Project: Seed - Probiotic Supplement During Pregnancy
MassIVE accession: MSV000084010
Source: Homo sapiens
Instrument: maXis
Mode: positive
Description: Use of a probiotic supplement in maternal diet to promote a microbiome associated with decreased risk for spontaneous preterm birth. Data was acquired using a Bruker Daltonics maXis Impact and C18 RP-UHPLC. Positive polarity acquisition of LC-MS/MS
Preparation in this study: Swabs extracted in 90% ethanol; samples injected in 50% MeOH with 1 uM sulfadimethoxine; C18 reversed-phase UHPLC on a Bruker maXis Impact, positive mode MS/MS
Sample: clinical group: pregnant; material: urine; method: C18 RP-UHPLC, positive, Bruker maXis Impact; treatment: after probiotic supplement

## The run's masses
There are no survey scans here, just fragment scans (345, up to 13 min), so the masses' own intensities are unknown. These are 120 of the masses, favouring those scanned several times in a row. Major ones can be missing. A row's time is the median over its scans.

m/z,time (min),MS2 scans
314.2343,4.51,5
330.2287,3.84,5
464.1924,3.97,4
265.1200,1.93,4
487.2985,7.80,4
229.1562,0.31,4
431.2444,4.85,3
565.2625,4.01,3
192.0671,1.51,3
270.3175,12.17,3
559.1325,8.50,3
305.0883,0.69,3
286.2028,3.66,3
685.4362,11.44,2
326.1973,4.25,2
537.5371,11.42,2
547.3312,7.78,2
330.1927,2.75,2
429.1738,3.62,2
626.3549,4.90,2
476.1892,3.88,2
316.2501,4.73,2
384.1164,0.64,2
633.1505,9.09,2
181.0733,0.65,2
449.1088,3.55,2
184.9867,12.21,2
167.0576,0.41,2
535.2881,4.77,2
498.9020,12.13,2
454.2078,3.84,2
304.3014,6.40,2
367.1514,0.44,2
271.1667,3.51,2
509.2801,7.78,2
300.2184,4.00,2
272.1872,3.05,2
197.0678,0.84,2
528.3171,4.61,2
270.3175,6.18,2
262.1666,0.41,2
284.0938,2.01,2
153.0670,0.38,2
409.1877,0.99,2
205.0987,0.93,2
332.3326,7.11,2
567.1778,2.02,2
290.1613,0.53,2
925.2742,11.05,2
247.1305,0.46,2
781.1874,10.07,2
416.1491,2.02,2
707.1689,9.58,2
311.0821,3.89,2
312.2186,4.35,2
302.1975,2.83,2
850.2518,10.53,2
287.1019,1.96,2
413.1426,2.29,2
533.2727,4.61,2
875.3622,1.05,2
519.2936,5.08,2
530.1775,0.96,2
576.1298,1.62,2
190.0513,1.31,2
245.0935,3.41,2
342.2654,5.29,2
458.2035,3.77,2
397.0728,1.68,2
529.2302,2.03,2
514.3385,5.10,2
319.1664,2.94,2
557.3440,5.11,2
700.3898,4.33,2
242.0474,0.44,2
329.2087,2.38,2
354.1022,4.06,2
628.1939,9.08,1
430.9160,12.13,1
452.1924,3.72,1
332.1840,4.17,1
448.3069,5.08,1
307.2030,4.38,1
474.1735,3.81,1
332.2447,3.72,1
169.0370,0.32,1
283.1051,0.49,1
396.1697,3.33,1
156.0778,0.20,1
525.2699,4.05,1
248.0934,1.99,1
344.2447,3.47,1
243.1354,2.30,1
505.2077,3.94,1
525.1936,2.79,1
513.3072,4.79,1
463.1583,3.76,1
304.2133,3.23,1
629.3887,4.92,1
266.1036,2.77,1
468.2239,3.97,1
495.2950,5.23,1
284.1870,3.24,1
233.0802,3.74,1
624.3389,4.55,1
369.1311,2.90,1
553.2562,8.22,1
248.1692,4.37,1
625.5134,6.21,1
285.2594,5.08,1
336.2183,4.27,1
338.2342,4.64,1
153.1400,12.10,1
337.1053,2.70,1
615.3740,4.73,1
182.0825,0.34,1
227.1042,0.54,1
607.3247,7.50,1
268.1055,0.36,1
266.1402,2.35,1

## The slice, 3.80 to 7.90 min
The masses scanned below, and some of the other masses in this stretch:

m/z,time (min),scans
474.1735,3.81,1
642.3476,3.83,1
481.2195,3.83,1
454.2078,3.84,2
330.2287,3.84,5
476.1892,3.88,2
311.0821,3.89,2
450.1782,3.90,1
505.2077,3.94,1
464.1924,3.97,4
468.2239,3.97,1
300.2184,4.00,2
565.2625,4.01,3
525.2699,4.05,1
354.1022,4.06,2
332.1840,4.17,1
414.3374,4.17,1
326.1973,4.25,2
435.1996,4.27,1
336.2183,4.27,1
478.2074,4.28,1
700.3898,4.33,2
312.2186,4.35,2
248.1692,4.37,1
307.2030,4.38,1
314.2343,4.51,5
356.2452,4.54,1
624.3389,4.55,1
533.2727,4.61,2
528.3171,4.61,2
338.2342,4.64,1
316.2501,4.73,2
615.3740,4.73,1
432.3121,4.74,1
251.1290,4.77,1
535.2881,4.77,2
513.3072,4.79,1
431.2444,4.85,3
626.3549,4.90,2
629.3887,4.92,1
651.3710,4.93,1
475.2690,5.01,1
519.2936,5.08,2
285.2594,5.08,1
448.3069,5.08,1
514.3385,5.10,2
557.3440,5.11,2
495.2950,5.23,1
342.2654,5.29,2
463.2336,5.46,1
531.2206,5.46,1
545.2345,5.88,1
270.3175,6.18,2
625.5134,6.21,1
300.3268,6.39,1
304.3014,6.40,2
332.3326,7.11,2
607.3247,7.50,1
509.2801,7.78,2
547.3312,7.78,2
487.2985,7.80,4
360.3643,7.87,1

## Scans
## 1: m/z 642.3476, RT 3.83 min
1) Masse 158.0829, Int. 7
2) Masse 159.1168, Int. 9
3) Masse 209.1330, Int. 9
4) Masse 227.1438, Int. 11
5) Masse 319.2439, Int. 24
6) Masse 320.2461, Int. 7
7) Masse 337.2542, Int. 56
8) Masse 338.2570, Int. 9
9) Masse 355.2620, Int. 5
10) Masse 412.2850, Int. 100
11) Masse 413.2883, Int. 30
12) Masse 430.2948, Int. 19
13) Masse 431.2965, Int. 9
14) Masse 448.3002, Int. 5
[M+H]+ of C32H51NO12; a weak lead is CC(CCC(=O)NCC(=O)O)C1CCC2C3C(O)CC4CC(OC5OC(C(=O)O)C(O)C(O)C5O)CCC4(C)C3CC(O)C12C or something close to it.
Candidates for C32H51NO12 [M+H]+, with the chance of each: CC(CCC(=O)NCC(=O)O)C1CCC2C3C(O)CC4CC(OC5OC(C(=O)O)C(O)C(O)C5O)CCC4(C)C3CC(O)C12C: 41%; CC(CCC(=O)NCC(=O)O)C1CCC2C3C(O)CC4CC(O)CCC4(C)C3CC(OC3OC(C(=O)O)C(O)C(O)C3O)C12C (in silico): 4%; CC(CCC(=O)NCC(=O)O)C1CCC2C3CCC4CC(OC5OC(C(=O)O)C(O)C(O)C5O)CC(O)C4(C)C3CC(O)C12C: 4%; not listed: 51%
Peak formulas, by exact mass: m/z 158.0829 C7H12NO3+; m/z 159.1168 C12H15+; m/z 209.1330 C16H17+; m/z 227.1438 C16H19O+; m/z 319.2439 C24H31+; m/z 337.2542 C24H33O+; m/z 355.2620 C24H35O2+; m/z 412.2850 C26H38NO3+

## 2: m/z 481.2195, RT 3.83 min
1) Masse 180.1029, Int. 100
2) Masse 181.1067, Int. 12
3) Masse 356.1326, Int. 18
Ion formula probably C23H33N2O9+. Another ion of the same compound would help confirm this.
Peak formulas, by exact mass: m/z 180.1029 C10H14NO2+

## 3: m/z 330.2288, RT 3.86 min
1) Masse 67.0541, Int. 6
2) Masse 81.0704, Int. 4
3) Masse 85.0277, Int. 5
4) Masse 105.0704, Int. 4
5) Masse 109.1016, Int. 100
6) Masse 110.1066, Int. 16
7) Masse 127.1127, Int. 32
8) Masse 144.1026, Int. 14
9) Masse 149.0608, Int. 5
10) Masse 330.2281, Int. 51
Ion C17H32NO5+, likely [M+H]+ of C17H31NO5; structure open.
Peak formulas, by exact mass: m/z 67.0541 C5H7+; m/z 81.0704 C6H9+; m/z 85.0277 C4H5O2+; m/z 105.0704 C8H9+; m/z 109.1016 C8H13+; m/z 127.1127 C8H15O+; m/z 144.1026 C7H14NO2+ (loss of C10H18O3); m/z 149.0608 C9H9O2+; m/z 330.2281 C17H32NO5+ precursor

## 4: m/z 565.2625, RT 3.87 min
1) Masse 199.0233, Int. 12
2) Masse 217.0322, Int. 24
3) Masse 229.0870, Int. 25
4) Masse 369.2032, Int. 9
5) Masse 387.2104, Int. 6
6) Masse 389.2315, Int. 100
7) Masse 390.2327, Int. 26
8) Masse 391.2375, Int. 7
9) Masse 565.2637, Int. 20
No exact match. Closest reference: Cholic acid glucuronide, CC(CCC(=O)O)C1CCC2C3C(O)CC4CC(OC5OC(C(=O)O)C(O)C(O)C5O)CCC4(C)C3CC(O)C12C ([M+Na]+ 607.3089), shifted by -42.0470 (-C3H6). That gives C27H42O11 ([M+Na]+). The link is tentative.
Peak formulas, by exact mass: m/z 217.0322 C6H10NaO7+; m/z 389.2315 C21H34NaO5+ (loss of C6H8O6); m/z 565.2637 C27H42NaO11+ precursor

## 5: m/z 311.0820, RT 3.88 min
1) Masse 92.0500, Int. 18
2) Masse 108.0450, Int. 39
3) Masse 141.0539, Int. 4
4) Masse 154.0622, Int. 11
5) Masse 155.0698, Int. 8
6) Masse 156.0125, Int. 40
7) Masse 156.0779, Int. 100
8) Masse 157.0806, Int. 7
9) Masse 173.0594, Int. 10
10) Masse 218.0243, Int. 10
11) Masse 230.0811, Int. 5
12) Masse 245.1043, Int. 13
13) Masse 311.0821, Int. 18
[M+H]+ of C12H14N4O4S, probably Sulfadimethoxine, COc1cc(NS(=O)(=O)c2ccc(N)cc2)nc(OC)n1.
Candidates for C12H14N4O4S [M+H]+, with the chance of each: Sulfadimethoxine, COc1cc(NS(=O)(=O)c2ccc(N)cc2)nc(OC)n1: 79%; sulphamoprine, COc1cc(OC)nc(NS(=O)(=O)c2ccc(N)cc2)n1: 9%; Sulfadoxine, COc1ncnc(NS(=O)(=O)c2ccc(N)cc2)c1OC: 5%; not listed: 7%
Peak formulas, by exact mass: m/z 92.0500 C6H6N+; m/z 108.0450 C6H6NO+; m/z 154.0622 C6H8N3O2+ (loss of C6H7NO2S); m/z 156.0125 C6H6NO2S+ (loss of C6H9N3O2); m/z 156.0779 C6H10N3O2+ (loss of C6H5NO2S); m/z 218.0243 C6H8N3O4S+ (loss of C6H7N); m/z 245.1043 C12H13N4O2+ (loss of H2O2S); m/z 311.0821 C12H15N4O4S+ precursor

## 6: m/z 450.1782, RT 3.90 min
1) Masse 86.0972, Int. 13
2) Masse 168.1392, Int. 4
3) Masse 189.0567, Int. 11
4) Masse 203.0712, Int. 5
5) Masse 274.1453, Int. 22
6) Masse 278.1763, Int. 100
Ion C22H28NO9+, likely [M+H]+ of C22H27NO9; structure open. A better scan would help confirm this.
Candidates for C22H27NO9 [M+H]+, with the chance of each: O=C(O)C1OC(Oc2cc(C=CC=CC(=O)N3CCCCC3)ccc2O)C(O)C(O)C1O: 17%; O=C(O)C1OC(Oc2ccc(C=CC=CC(=O)N3CCCCC3)cc2O)C(O)C(O)C1O (in silico): 6%; not listed: 77%
Peak formulas, by exact mass: m/z 86.0972 C5H12N+; m/z 168.1392 C10H18NO+; m/z 189.0567 C11H9O3+; m/z 203.0712 C12H11O3+; m/z 274.1453 C16H20NO3+ (loss of C6H8O6); m/z 278.1763 C16H24NO3+ (loss of C6H4O6)

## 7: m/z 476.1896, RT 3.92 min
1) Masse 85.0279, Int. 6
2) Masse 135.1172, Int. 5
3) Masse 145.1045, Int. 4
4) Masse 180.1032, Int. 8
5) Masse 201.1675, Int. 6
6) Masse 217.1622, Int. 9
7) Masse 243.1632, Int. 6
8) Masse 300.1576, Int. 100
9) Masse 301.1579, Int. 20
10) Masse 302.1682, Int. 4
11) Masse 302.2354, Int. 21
Ion C22H31NNaO9+, likely [M+Na]+ of C22H31NO9; structure open. Another ion of the same compound would help confirm this.
Peak formulas, by exact mass: m/z 135.1172 C10H15+; m/z 180.1032 C10H14NO2+; m/z 300.1576 C16H23NNaO3+ (loss of C6H8O6)

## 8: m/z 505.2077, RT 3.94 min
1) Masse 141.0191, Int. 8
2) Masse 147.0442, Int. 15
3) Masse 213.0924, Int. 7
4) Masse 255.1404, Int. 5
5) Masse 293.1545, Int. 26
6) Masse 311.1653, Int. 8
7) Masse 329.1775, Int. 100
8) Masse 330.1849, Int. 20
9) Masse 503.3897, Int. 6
Ion C26H33O10+, likely [M+H]+ of C26H32O10; structure open.
Peak formulas, by exact mass: m/z 141.0191 C6H5O4+; m/z 147.0442 C9H7O2+; m/z 213.0924 C14H13O2+; m/z 255.1404 C17H19O2+; m/z 293.1545 C20H21O2+; m/z 311.1653 C20H23O3+ (loss of C6H10O7); m/z 329.1775 C20H25O4+ (loss of C6H8O6)

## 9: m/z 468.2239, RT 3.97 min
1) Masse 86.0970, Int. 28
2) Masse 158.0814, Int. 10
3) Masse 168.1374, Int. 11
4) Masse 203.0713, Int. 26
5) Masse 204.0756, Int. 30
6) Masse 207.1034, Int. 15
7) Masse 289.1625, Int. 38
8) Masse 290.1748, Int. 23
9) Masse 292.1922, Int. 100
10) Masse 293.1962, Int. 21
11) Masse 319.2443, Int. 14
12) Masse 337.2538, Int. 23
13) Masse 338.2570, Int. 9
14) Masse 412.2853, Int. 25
Ion C23H34NO9+, likely [M+H]+ of C23H33NO9; structure open.
Candidates for C23H33NO9 [M+H]+, with the chance of each: COc1cc(CCCCC(=O)N2CCCCC2)ccc1OC1OC(C(=O)O)C(O)C(O)C1O (in silico): 21%; not listed: 79%
Peak formulas, by exact mass: m/z 86.0970 C5H12N+; m/z 158.0814 C7H12NO3+; m/z 203.0713 C12H11O3+; m/z 207.1034 C12H15O3+; m/z 289.1625 C21H21O+; m/z 290.1748 C17H24NO3+ (loss of C6H10O6); m/z 292.1922 C17H26NO3+ (loss of C6H8O6)

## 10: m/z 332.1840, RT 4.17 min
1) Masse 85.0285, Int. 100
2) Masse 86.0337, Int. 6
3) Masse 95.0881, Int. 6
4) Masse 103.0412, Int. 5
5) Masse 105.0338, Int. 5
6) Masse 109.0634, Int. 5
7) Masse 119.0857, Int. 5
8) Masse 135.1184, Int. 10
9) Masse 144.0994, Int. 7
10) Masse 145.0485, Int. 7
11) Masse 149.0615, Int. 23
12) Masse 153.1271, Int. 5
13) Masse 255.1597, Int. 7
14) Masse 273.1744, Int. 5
Ion formula probably C17H27NNaO4+. Another ion of the same compound would help confirm this.
Peak formulas, by exact mass: m/z 85.0285 C4H5O2+; m/z 105.0338 C7H5O+; m/z 109.0634 C5H10NaO+; m/z 119.0857 C9H11+; m/z 135.1184 C10H15+ (loss of C7H12NNaO4); m/z 145.0485 C4H10NaO4+ (loss of C13H17N); m/z 149.0615 C9H9O2+ (loss of C8H18NNaO2)

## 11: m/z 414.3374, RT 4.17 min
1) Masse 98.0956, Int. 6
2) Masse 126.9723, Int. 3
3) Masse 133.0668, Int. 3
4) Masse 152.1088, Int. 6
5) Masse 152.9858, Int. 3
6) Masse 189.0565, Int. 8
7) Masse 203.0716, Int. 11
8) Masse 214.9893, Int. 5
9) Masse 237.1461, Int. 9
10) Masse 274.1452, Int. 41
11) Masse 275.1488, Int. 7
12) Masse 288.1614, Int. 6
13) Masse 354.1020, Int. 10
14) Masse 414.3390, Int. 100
Ion formula probably C27H44NO2+. A better scan would help confirm this.

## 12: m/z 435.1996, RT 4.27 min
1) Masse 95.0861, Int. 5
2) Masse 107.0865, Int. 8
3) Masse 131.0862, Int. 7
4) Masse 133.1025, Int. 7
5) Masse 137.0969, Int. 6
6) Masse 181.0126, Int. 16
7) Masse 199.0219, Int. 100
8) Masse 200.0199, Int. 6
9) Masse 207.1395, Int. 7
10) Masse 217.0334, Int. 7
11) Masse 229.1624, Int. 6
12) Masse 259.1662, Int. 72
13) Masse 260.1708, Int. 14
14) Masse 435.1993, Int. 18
Ion C21H32NaO8+, likely [M+Na]+ of C21H32O8; structure open.
Peak formulas, by exact mass: m/z 95.0861 C7H11+; m/z 107.0865 C8H11+; m/z 131.0862 C10H11+; m/z 133.1025 C10H13+; m/z 137.0969 C9H13O+; m/z 199.0219 C6H8NaO6+; m/z 207.1395 C13H19O2+; m/z 217.0334 C6H10NaO7+; m/z 259.1662 C15H24NaO2+ (loss of C6H8O6); m/z 435.1993 C21H32NaO8+ precursor

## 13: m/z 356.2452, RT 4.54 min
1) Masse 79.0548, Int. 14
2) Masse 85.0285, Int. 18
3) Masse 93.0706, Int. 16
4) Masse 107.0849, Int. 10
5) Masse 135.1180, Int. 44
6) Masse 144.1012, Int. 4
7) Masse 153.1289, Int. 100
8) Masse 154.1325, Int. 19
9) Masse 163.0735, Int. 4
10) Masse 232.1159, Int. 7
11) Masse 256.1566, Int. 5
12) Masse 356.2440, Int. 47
Ion formula C19H34NO5+; adduct and structure open. Likely class: Fatty Acyls.
Peak formulas, by exact mass: m/z 79.0548 C6H7+; m/z 85.0285 C4H5O2+; m/z 93.0706 C7H9+; m/z 107.0849 C8H11+; m/z 135.1180 C10H15+; m/z 144.1012 C7H14NO2+; m/z 153.1289 C10H17O+; m/z 256.1566 C13H22NO4+ (loss of C6H12O); m/z 356.2440 C19H34NO5+ precursor

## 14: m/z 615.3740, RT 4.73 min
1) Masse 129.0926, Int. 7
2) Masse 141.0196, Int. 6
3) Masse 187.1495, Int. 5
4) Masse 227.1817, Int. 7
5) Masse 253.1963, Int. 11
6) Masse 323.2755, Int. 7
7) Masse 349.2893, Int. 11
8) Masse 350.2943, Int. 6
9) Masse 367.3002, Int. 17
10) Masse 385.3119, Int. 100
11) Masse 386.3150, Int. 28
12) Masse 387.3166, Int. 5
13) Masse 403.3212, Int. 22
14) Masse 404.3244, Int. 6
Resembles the [M+H]+ spectrum of Cholic acid glucuronide (CC(CCC(=O)O)C1CCC2C3C(O)CC4CC(OC5OC(C(=O)O)C(O)C(O)C5O)CCC4(C)C3CC(O)C12C, m/z 585.3269); the precursor differs by +C2H6. Ion C32H55O11+, neutral C32H54O11. The scaffold is a hypothesis.
Peak formulas, by exact mass: m/z 141.0196 C6H5O4+; m/z 187.1495 C14H19+; m/z 227.1817 C17H23+; m/z 385.3119 C26H41O2+; m/z 403.3212 C26H43O3+

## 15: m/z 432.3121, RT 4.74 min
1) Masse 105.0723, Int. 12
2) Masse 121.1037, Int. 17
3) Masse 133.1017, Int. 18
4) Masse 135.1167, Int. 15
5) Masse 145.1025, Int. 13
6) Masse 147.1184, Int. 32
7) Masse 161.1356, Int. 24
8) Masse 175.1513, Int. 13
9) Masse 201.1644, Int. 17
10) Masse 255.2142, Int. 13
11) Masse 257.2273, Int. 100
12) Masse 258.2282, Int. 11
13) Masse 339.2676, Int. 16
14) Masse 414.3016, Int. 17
Ion C26H42NO4+, likely [M+H]+ of C26H41NO4; structure open. Likely class: Steroids and steroid derivatives.
Candidates for C26H41NO4 [M+H]+, with the chance of each: CC(C=CC(=O)NCC(=O)O)C1CCC2C3CCC4CC(O)CCC4(C)C3CCC12C (in silico): 18%; not listed: 82%
Peak formulas, by exact mass: m/z 133.1017 C10H13+; m/z 135.1167 C10H15+; m/z 145.1025 C11H13+; m/z 147.1184 C11H15+; m/z 201.1644 C15H21+; m/z 255.2142 C19H27+ (loss of C7H15NO4); m/z 257.2273 C19H29+ (loss of C7H13NO4); m/z 339.2676 C24H35O+ (loss of C2H7NO3); m/z 414.3016 C26H40NO3+ (loss of H2O)

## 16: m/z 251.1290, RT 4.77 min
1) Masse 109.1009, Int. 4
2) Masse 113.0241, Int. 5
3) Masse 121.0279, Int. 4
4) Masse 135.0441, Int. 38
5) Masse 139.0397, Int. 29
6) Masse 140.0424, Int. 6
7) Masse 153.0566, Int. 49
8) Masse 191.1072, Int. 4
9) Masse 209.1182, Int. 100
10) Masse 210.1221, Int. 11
Ion C14H19O4+, likely [M+H]+ of C14H18O4; structure open.
Peak formulas, by exact mass: m/z 109.1009 C8H13+ (loss of C6H6O4); m/z 113.0241 C5H5O3+ (loss of C9H14O); m/z 121.0279 C7H5O2+ (loss of C7H14O2); m/z 135.0441 C8H7O2+ (loss of C6H12O2); m/z 139.0397 C7H7O3+ (loss of C7H12O); m/z 153.0566 C8H9O3+ (loss of C6H10O); m/z 191.1072 C12H15O2+ (loss of C2H4O2); m/z 209.1182 C12H17O3+ (loss of C2H2O)

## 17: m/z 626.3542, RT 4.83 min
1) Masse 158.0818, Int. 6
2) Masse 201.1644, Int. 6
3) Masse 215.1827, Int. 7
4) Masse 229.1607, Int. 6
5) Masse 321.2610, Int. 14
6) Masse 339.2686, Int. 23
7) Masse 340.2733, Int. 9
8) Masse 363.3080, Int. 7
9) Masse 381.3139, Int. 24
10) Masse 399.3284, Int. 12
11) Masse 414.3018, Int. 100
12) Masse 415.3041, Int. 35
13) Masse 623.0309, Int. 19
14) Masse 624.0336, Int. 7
Ion C32H52NO11+, likely [M+H]+ of C32H51NO11; structure open.
Candidates for C32H51NO11 [M+H]+, with the chance of each: Glycochenodeoxycholic acid 3-glucuronide, CC(CCC(=O)NCC(=O)O)C1CCC2C3C(O)CC4CC(OC5OC(C(=O)O)C(O)C(O)C5O)CCC4(C)C3CCC12C: 23%; CC(CCC(=O)NCC(=O)O)C1CCC2C3CCC4CC(OC5OC(C(=O)O)C(O)C(O)C5O)CCC4(C)C3CC(O)C12C (in silico): 13%; not listed: 64%
Peak formulas, by exact mass: m/z 158.0818 C7H12NO3+; m/z 201.1644 C15H21+; m/z 229.1607 C16H21O+; m/z 321.2610 C24H33+; m/z 339.2686 C24H35O+; m/z 363.3080 C27H39+; m/z 381.3139 C27H41O+; m/z 399.3284 C27H43O2+; m/z 414.3018 C26H40NO3+

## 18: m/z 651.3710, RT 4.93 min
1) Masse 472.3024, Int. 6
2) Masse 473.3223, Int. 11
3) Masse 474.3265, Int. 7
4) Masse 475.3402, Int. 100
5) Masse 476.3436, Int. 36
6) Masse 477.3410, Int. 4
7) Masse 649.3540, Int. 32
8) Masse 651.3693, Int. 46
Ion C33H56NaO11+, likely [M+Na]+ of C33H56O11; structure open.
Candidates for C33H56O11 [M+Na]+, with the chance of each: CC(CC(CC(C)(C)O)OC1OC(C(=O)O)C(O)C(O)C1O)C1CCC2C3C(O)CC4CC(O)CCC4(C)C3CC(O)C12C: 10%; not listed: 90%
Peak formulas, by exact mass: m/z 473.3223 C27H46NaO5+ (loss of C6H10O6); m/z 475.3402 C27H48NaO5+ (loss of C6H8O6); m/z 651.3693 C33H56NaO11+ precursor

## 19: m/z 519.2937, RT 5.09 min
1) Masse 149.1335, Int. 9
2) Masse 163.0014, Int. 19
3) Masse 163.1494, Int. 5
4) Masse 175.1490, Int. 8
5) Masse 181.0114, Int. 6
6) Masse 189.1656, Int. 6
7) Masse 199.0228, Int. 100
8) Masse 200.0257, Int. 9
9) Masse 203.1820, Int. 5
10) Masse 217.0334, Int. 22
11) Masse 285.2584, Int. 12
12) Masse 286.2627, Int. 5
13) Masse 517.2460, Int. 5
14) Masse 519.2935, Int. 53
Ion formula C27H44NaO8+; adduct and structure open.
Peak formulas, by exact mass: m/z 149.1335 C11H17+; m/z 163.0014 C6H4NaO4+; m/z 163.1494 C12H19+; m/z 175.1490 C13H19+; m/z 181.0114 C6H6NaO5+; m/z 189.1656 C14H21+; m/z 199.0228 C6H8NaO6+; m/z 203.1820 C15H23+; m/z 217.0334 C6H10NaO7+; m/z 519.2935 C27H44NaO8+ precursor

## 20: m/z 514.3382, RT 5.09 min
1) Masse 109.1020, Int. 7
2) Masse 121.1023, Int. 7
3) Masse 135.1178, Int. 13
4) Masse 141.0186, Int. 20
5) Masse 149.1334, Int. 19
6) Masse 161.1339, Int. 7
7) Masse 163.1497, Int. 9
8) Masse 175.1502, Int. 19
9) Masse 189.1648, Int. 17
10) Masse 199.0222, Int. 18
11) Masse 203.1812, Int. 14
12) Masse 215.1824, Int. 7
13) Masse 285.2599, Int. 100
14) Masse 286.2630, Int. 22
[M+NH4]+ of C27H44O8; a weak lead is Pregnanediol glucuronide, CC(O)C1CCC2C3CCC4CC(OC5OC(C(=O)O)C(O)C(O)C5O)CCC4(C)C3CCC12C or something close to it.
Peak formulas, by exact mass: m/z 109.1020 C8H13+; m/z 121.1023 C9H13+; m/z 135.1178 C10H15+; m/z 141.0186 C6H5O4+; m/z 149.1334 C11H17+; m/z 161.1339 C12H17+; m/z 163.1497 C12H19+; m/z 175.1502 C13H19+; m/z 189.1648 C14H21+; m/z 203.1812 C15H23+; m/z 215.1824 C16H23+; m/z 285.2599 C21H33+

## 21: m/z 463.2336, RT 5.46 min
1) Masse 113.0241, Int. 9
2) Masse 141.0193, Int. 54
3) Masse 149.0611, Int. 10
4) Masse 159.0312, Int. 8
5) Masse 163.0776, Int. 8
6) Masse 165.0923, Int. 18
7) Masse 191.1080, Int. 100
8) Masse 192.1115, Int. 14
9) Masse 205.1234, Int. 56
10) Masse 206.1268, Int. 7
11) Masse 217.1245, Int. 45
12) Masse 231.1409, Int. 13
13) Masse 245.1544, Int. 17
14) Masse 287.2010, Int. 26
Ion formula C25H35O8+; adduct and structure open.
Peak formulas, by exact mass: m/z 113.0241 C5H5O3+; m/z 141.0193 C6H5O4+; m/z 149.0611 C9H9O2+; m/z 163.0776 C10H11O2+; m/z 165.0923 C10H13O2+; m/z 191.1080 C12H15O2+; m/z 205.1234 C13H17O2+; m/z 217.1245 C14H17O2+; m/z 231.1409 C15H19O2+; m/z 245.1544 C16H21O2+; m/z 287.2010 C19H27O2+ (loss of C6H8O6)

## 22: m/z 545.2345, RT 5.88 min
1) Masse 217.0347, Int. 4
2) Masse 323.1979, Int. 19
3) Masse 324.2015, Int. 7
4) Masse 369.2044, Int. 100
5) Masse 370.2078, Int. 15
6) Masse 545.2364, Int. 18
Ion C27H38NaO10+, likely [M+Na]+ of C27H38O10; structure open.
Peak formulas, by exact mass: m/z 323.1979 C20H28NaO2+; m/z 369.2044 C21H30NaO4+ (loss of C6H8O6); m/z 545.2364 C27H38NaO10+ precursor

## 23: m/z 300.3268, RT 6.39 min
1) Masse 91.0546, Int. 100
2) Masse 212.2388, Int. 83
Ion formula probably C19H42NO+.

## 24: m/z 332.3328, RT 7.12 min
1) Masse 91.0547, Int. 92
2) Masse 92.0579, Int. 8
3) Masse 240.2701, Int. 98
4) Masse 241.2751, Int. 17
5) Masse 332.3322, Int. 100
Benzyl-dimethyl-tetradecylammonium, CCCCCCCCCCCCCC[N+](C)(C)Cc1ccccc1 or a close isomer (C23H42N, [M]+).
Peak formulas, by exact mass: m/z 91.0547 C7H7+; m/z 240.2701 C16H34N+ (loss of C7H8); m/z 332.3322 C23H42N+ precursor

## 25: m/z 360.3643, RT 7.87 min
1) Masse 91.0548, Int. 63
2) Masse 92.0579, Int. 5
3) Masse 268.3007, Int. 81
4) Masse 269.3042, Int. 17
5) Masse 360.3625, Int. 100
Cetalkonium, CCCCCCCCCCCCCCCC[N+](C)(C)Cc1ccccc1 or a close isomer (C25H46N, [M]+). Likely class: Benzene and substituted derivatives.
Peak formulas, by exact mass: m/z 91.0548 C7H7+; m/z 268.3007 C18H38N+ (loss of C7H8); m/z 360.3625 C25H46N+ precursor

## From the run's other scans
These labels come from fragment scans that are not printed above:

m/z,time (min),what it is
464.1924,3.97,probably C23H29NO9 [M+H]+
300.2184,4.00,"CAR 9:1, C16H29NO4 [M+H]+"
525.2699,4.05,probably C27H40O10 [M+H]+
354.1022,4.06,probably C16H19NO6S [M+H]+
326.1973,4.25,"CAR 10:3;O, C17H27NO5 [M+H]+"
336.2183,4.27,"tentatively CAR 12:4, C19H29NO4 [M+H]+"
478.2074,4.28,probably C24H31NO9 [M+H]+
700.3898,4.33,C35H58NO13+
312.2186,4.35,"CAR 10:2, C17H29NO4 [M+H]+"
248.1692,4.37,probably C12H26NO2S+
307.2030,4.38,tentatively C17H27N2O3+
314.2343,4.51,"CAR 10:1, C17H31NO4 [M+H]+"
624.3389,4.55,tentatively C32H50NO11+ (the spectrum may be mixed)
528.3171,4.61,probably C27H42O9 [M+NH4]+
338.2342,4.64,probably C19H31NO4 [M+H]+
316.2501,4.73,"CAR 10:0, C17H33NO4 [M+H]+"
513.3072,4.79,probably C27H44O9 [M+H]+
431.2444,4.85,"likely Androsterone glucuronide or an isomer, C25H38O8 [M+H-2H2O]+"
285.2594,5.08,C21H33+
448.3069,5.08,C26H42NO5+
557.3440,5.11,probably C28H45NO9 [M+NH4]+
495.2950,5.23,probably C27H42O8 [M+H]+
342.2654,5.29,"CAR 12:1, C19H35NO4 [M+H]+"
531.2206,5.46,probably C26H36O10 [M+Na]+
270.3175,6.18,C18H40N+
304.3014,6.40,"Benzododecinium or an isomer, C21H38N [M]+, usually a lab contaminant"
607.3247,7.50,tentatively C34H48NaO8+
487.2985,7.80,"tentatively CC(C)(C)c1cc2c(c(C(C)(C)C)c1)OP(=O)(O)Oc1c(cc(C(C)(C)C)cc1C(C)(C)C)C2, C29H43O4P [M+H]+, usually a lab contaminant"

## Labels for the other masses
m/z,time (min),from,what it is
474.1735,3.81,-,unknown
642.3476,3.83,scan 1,"tentatively CC(CCC(=O)NCC(=O)O)C1CCC2C3C(O)CC4CC(OC5OC(C(=O)O)C(O)C(O)C5O)CCC4(C)C3CC(O)C12C or an isomer, C32H51NO12 [M+H]+"
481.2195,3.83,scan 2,tentatively C23H33N2O9+
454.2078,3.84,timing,probably [M+H]+ of the molecule that gives 476.1892 (C22H31NO9)
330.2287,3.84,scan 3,probably C17H31NO5 [M+H]+
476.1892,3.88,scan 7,probably C22H31NO9 [M+Na]+
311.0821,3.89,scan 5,"likely Sulfadimethoxine, C12H14N4O4S [M+H]+, often an added standard"
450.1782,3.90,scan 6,probably C22H27NO9 [M+H]+
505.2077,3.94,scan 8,probably C26H32O10 [M+H]+
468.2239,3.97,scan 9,probably C23H33NO9 [M+H]+
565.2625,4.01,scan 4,probably C27H42O11 [M+Na]+
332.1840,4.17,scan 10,tentatively C17H27NNaO4+
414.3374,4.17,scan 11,tentatively C27H44NO2+
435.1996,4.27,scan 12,probably C21H32O8 [M+Na]+
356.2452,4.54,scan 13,C19H34NO5+
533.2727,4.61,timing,probably [M+Na]+ of the molecule that gives 528.3171 (C27H42O9)
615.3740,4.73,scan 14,probably C32H54O11 [M+H]+
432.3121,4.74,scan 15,probably C26H41NO4 [M+H]+
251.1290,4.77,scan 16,probably C14H18O4 [M+H]+
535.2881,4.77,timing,probably [M+Na]+ of the molecule that gives 513.3072 (C27H44O9)
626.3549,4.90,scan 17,probably C32H51NO11 [M+H]+
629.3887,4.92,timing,probably [M+H]+ of the molecule that gives 651.3710 (C33H56O11)
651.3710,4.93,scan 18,probably C33H56O11 [M+Na]+
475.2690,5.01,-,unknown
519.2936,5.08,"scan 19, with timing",probably [M+Na]+ of the molecule that gives 514.3385 (tentatively Pregnanediol glucuronide or an isomer)
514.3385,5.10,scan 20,"tentatively Pregnanediol glucuronide or an isomer, C27H44O8 [M+NH4]+"
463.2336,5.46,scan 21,C25H35O8+
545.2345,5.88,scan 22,probably C27H38O10 [M+Na]+
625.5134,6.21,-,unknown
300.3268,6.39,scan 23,tentatively C19H42NO+
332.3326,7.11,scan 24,"Benzyl-dimethyl-tetradecylammonium or an isomer, C23H42N [M]+, usually a lab contaminant"
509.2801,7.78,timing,"probably [M+Na]+ of the molecule that gives 487.2985 (C29H43O4P), usually a lab contaminant"
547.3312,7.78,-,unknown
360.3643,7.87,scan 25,"Cetalkonium or an isomer, C25H46N [M]+, usually a lab contaminant"

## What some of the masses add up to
- At 3.88 min, 2 masses probably come from one molecule, C22H31NO9: 476.1892 [M+Na]+ and 454.2078 [M+H]+.
- At 4.61 min, 2 masses probably come from one molecule, C27H42O9: 528.3171 [M+NH4]+ and 533.2727 [M+Na]+.
- At 4.79 min, 2 masses probably come from one molecule, C27H44O9: 513.3072 [M+H]+ and 535.2881 [M+Na]+.
- At 4.93 min, 2 masses probably come from one molecule, C33H56O11: 651.3710 [M+Na]+ and 629.3887 [M+H]+.
- At 5.10 min, 2 masses probably come from one molecule, tentatively Pregnanediol glucuronide or an isomer (C27H44O8): 514.3385 [M+NH4]+ and 519.2936 [M+Na]+.
- At 7.80 min, 2 masses probably come from one molecule, tentatively CC(C)(C)c1cc2c(c(C(C)(C)C)c1)OP(=O)(O)Oc1c(cc(C(C)(C)C)cc1C(C)(C)C)C2 (C29H43O4P), usually a lab contaminant: 487.2985 [M+H]+ and 509.2801 [M+Na]+.